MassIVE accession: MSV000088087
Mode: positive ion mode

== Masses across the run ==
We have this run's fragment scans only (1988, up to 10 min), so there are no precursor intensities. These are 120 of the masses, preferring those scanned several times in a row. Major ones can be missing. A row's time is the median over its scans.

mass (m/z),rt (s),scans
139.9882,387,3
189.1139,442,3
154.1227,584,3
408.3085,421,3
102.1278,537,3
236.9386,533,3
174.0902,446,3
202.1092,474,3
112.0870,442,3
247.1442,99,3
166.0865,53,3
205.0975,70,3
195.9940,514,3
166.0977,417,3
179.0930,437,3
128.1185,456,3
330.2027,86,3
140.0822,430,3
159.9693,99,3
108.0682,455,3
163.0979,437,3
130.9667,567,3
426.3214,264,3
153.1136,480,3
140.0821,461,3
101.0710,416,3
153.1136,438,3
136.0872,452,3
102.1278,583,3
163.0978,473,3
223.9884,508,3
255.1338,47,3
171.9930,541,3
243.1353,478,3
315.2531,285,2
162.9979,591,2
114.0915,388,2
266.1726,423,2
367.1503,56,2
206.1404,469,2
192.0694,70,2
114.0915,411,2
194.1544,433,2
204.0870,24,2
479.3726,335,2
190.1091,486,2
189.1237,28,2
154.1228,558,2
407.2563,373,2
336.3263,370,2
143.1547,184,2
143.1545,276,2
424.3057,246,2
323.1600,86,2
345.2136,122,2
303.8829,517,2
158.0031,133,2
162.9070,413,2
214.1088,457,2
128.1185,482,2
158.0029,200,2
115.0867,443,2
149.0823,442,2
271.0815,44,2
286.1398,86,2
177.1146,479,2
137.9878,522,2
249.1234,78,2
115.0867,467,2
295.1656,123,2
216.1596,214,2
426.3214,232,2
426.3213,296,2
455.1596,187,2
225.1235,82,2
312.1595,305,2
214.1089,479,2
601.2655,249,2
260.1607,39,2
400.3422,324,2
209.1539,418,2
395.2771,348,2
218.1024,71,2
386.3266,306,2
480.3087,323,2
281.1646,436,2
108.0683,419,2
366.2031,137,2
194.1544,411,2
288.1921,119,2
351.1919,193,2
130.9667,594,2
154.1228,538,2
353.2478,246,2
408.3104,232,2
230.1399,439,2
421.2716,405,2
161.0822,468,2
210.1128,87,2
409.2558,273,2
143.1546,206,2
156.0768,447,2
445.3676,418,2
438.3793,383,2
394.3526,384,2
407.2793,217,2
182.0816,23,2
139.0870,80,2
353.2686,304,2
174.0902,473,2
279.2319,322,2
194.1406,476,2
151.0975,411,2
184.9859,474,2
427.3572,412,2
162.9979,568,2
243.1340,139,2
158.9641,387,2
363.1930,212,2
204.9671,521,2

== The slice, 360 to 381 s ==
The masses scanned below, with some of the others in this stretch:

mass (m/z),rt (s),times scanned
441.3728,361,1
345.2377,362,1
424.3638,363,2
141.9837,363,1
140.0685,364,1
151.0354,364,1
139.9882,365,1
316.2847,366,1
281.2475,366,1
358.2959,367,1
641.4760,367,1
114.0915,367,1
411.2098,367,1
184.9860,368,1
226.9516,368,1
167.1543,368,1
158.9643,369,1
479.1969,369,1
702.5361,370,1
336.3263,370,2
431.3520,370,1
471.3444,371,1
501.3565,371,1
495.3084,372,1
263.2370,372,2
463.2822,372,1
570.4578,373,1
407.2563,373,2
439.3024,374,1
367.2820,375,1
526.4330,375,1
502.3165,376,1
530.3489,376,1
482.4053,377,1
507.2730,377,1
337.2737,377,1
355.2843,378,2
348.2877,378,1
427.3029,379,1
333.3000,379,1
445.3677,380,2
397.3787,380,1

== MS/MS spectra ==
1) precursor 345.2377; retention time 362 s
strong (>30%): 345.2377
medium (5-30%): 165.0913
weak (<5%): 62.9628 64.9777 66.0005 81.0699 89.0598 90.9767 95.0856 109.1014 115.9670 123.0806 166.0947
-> Formula candidates: C17H33N2O5+, score 0.17. Small ions: 123.0806 C8H11O+, 109.1014 C8H13+, 95.0856 C7H11+, 89.0598 C4H9O2+, 81.0699 C6H9+.

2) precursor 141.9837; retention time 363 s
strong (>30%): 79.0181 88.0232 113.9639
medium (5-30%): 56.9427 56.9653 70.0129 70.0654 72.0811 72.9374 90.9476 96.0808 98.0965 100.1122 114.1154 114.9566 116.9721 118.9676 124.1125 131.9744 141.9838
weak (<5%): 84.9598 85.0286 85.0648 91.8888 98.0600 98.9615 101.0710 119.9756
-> Small ions: 79.0181 C5H3O+.

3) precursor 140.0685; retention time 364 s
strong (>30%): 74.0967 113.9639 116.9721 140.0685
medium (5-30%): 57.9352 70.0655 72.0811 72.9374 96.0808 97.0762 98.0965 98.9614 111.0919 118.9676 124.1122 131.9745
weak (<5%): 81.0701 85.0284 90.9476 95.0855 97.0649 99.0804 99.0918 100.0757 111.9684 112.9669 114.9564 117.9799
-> Small ions: 100.0757 C5H10NO+, 72.0811 C4H10N+, 70.0655 C4H8N+. Often a marker: 70.0655 (proline immonium); isomers are possible.

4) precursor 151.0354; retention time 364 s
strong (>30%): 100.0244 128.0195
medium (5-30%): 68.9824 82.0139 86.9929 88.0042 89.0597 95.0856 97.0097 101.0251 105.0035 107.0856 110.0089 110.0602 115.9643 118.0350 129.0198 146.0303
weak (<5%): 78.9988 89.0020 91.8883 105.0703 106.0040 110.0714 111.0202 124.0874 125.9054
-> Reads as magnesium adduct ion (MgC5H7N2O2+). A better scan would help confirm this. (p = 0.77)

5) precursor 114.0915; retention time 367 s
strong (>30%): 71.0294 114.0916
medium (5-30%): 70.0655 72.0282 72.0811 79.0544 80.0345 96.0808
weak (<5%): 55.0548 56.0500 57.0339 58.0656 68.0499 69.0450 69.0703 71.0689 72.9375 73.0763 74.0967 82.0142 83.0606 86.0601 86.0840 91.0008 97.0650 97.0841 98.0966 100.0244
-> Peaks explained: 96.0808 C6H10N+, 72.0811 C4H10N+, 70.0655 C4H8N+. The ion is C6H12NO+. (p = 1.00)

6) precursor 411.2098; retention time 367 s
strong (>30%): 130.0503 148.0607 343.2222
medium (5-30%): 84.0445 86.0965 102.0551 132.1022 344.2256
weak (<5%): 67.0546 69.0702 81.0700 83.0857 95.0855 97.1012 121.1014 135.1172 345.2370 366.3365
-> Small ions: 148.0607 C5H10NO4+, 130.0503 C5H8NO3+, 102.0551 C4H8NO2+, 86.0965 C5H12N+, 84.0445 C4H6NO+. Often a marker: 86.0965 (leucine or isoleucine immonium), 84.0445 (glutamate or glutamine fragment); isomers are possible.

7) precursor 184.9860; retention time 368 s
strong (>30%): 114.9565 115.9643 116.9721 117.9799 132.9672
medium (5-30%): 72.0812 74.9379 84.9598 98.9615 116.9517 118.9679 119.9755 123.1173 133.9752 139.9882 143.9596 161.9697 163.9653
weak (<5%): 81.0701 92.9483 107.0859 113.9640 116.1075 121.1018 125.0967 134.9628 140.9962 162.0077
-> Likely inorganic or metal-containing ion. A better scan would help confirm this. (p = 0.78)

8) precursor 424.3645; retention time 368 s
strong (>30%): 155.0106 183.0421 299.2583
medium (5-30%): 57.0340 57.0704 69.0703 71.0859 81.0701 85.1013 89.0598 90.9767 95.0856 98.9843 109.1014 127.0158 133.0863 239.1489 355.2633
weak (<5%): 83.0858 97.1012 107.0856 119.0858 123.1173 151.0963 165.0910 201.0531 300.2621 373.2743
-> Peaks explained: 239.1489 C10H23O6+, 95.0856 C7H11+, 71.0859 C5H11+, 57.0704 C4H9+. The ion is C22H50NO6+. Some main peaks are unassigned, so the spectrum may be mixed.

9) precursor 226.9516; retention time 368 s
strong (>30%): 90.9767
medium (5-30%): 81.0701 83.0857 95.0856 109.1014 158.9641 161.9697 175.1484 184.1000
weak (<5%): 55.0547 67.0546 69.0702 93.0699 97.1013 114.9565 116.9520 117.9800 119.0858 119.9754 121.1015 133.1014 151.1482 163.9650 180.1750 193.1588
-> Likely salt cluster ion. (p = 0.95)

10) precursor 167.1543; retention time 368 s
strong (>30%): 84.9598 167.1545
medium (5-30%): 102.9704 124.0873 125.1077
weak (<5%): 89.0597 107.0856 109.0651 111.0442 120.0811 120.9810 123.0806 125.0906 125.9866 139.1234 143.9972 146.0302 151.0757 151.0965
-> Ion formula probably C10H19N2+. This spectrum alone may not be enough to confirm it. Some main peaks are unassigned, so the spectrum may be mixed.

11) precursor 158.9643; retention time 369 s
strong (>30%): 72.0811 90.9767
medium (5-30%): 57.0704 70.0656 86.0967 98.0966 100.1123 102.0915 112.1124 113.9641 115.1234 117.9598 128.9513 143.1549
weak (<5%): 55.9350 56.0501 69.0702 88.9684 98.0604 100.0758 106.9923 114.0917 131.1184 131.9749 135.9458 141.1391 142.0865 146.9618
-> No confident match or formula.

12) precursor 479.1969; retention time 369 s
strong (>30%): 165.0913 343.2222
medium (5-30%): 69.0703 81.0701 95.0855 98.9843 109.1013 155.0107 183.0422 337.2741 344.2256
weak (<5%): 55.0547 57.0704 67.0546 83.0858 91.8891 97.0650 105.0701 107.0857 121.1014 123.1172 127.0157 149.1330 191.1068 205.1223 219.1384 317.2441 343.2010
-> Small ions: 165.0913 C10H13O2+, 109.1013 C8H13+, 95.0855 C7H11+, 81.0701 C6H9+, 69.0703 C5H9+.

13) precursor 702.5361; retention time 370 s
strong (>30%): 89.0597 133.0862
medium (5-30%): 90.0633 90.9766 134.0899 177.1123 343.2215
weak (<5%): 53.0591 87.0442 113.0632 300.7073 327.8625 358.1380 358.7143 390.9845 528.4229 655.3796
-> Ion formula probably C35H76NO12+. (p = 0.58).
Chance of each structure for C35H72O12 [M+NH4]+:
CCCCCCCCCCCCCOCCOCCOCCOCCOCCOCCOCCOCCOCCOCCOCCO, p=0.41
none of these, p=0.59

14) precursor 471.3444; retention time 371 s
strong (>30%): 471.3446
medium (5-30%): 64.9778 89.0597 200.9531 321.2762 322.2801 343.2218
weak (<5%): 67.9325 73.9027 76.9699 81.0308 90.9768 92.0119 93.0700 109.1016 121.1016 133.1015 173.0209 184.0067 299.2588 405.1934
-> Small ions: 133.1015 C10H13+, 121.1016 C9H13+, 109.1016 C8H13+, 93.0700 C7H9+, 89.0597 C4H9O2+. Often a marker: 89.0597 (polyethylene glycol unit); isomers are possible.

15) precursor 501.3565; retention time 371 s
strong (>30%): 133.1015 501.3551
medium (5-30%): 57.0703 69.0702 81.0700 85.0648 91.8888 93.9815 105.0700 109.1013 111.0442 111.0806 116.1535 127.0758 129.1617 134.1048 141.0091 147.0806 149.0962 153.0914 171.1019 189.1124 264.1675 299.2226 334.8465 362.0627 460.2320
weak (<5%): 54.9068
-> Formula candidates: C31H49O5+, score 0.22. Small ions: 171.1019 C9H15O3+, 149.0962 C10H13O+, 133.1015 C10H13+, 111.0806 C7H11O+, 105.0700 C8H9+.

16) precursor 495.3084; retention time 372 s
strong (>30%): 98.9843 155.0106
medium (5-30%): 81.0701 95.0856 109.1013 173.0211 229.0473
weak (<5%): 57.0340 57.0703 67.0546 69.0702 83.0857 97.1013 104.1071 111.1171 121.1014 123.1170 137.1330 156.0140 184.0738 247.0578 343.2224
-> Fragments: 229.0473 C6H14O7P+, 173.0211 C3H10O6P+, 155.0106 C3H8O5P+, 109.1013 C8H13+, 98.9843 H4O4P+, 81.0701 C6H9+. Likely formula C24H47O8P ([M+H]+, ion C24H48O8P+). (p = 0.99)

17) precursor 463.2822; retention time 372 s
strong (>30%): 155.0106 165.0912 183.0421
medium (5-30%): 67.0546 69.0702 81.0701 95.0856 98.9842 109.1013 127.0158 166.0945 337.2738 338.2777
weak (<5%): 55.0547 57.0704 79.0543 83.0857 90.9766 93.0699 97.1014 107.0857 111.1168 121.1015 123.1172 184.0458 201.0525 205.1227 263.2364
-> [M+H]+ of C23H43O7P; a weak lead is CCCCCC=CCC=CCCCCCCCC(=O)OCC(O)COP(=O)(O)OCC or something close to it. (p = 0.55) Class: Glycerophospholipids. A better scan would help confirm this.

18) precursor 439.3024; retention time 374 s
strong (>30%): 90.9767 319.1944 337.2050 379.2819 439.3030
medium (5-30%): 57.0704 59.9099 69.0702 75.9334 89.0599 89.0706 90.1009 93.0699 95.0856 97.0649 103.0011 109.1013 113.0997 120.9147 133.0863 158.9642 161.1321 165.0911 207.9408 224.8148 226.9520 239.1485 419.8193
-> Losses from the precursor: C2H4O2 to 379.2819. Small ions: 133.0863 C6H13O3+, 109.1013 C8H13+, 95.0856 C7H11+, 89.0599 C4H9O2+, 69.0702 C5H9+. Often a marker: 133.0863 (polyethylene glycol unit), 89.0599 (polyethylene glycol unit); isomers are possible.

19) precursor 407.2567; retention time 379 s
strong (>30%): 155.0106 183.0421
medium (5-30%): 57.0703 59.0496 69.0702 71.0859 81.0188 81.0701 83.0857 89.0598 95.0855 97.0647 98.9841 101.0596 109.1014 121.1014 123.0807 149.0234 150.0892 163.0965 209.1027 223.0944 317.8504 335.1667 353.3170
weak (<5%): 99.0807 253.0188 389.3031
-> Formula candidates: C20H40O6P+, score 0.34. Small ions: 95.0855 C7H11+, 71.0859 C5H11+, 69.0702 C5H9+, 59.0496 C3H7O+, 57.0703 C4H9+.

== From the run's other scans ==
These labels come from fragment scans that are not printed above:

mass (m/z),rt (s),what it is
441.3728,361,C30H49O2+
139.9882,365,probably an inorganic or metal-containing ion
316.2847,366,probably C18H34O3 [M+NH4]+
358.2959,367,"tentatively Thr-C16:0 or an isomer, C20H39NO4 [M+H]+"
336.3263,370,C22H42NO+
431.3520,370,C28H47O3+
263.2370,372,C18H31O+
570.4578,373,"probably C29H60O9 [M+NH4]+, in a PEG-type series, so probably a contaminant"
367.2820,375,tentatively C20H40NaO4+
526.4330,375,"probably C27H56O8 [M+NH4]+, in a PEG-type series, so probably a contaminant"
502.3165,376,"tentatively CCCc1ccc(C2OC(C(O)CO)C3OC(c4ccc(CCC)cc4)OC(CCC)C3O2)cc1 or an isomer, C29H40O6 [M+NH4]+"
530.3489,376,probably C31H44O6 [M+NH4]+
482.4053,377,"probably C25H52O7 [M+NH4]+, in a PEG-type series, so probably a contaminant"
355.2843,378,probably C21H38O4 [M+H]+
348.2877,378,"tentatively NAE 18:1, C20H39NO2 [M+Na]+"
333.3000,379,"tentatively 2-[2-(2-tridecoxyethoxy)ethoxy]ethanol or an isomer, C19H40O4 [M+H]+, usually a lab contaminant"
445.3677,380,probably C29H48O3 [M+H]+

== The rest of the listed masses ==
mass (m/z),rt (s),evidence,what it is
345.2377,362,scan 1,no label
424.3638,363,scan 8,"probably C22H50NO6+ (the spectrum may be mixed), in a PEG-type series, so probably a contaminant"
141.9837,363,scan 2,no label
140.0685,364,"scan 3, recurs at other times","no label (perhaps background, or a peak's tail)"
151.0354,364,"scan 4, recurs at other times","probably a magnesium adduct ion (perhaps background, or a peak's tail)"
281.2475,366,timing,probably [M+H-H2O]+ of the molecule that gives 316.2847 (C18H34O3)
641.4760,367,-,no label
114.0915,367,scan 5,C6H12NO+
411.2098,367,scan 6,no label
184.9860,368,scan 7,probably an inorganic or metal-containing ion
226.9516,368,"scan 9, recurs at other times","probably a salt cluster ion (perhaps background, or a peak's tail)"
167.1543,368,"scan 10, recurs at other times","tentatively C10H19N2+ (the spectrum may be mixed) (perhaps background, or a peak's tail)"
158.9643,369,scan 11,no label
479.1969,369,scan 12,no label
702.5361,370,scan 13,tentatively C35H76NO12+
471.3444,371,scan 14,no label
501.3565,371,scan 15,no label
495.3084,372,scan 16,probably C24H47O8P [M+H]+
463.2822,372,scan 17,"tentatively CCCCCC=CCC=CCCCCCCCC(=O)OCC(O)COP(=O)(O)OCC or an isomer, C23H43O7P [M+H]+"
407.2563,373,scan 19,no label
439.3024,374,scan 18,no label
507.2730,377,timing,probably [M+Na]+ of the molecule that gives 502.3165 (C29H40O6)
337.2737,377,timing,probably [M+H-H2O]+ of the molecule that gives 355.2843 (C21H38O4)
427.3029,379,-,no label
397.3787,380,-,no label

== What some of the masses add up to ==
- At 366 s, 2 masses probably come from one molecule, C18H34O3: 316.2847 [M+NH4]+ and 281.2475 [M+H-H2O]+.
- At 376 s, 2 masses probably come from one molecule, tentatively CCCc1ccc(C2OC(C(O)CO)C3OC(c4ccc(CCC)cc4)OC(CCC)C3O2)cc1 or an isomer (C29H40O6): 502.3165 [M+NH4]+ and 507.2730 [M+Na]+.
- At 378 s, 2 masses probably come from one molecule, C21H38O4: 355.2843 [M+H]+ and 337.2737 [M+H-H2O]+.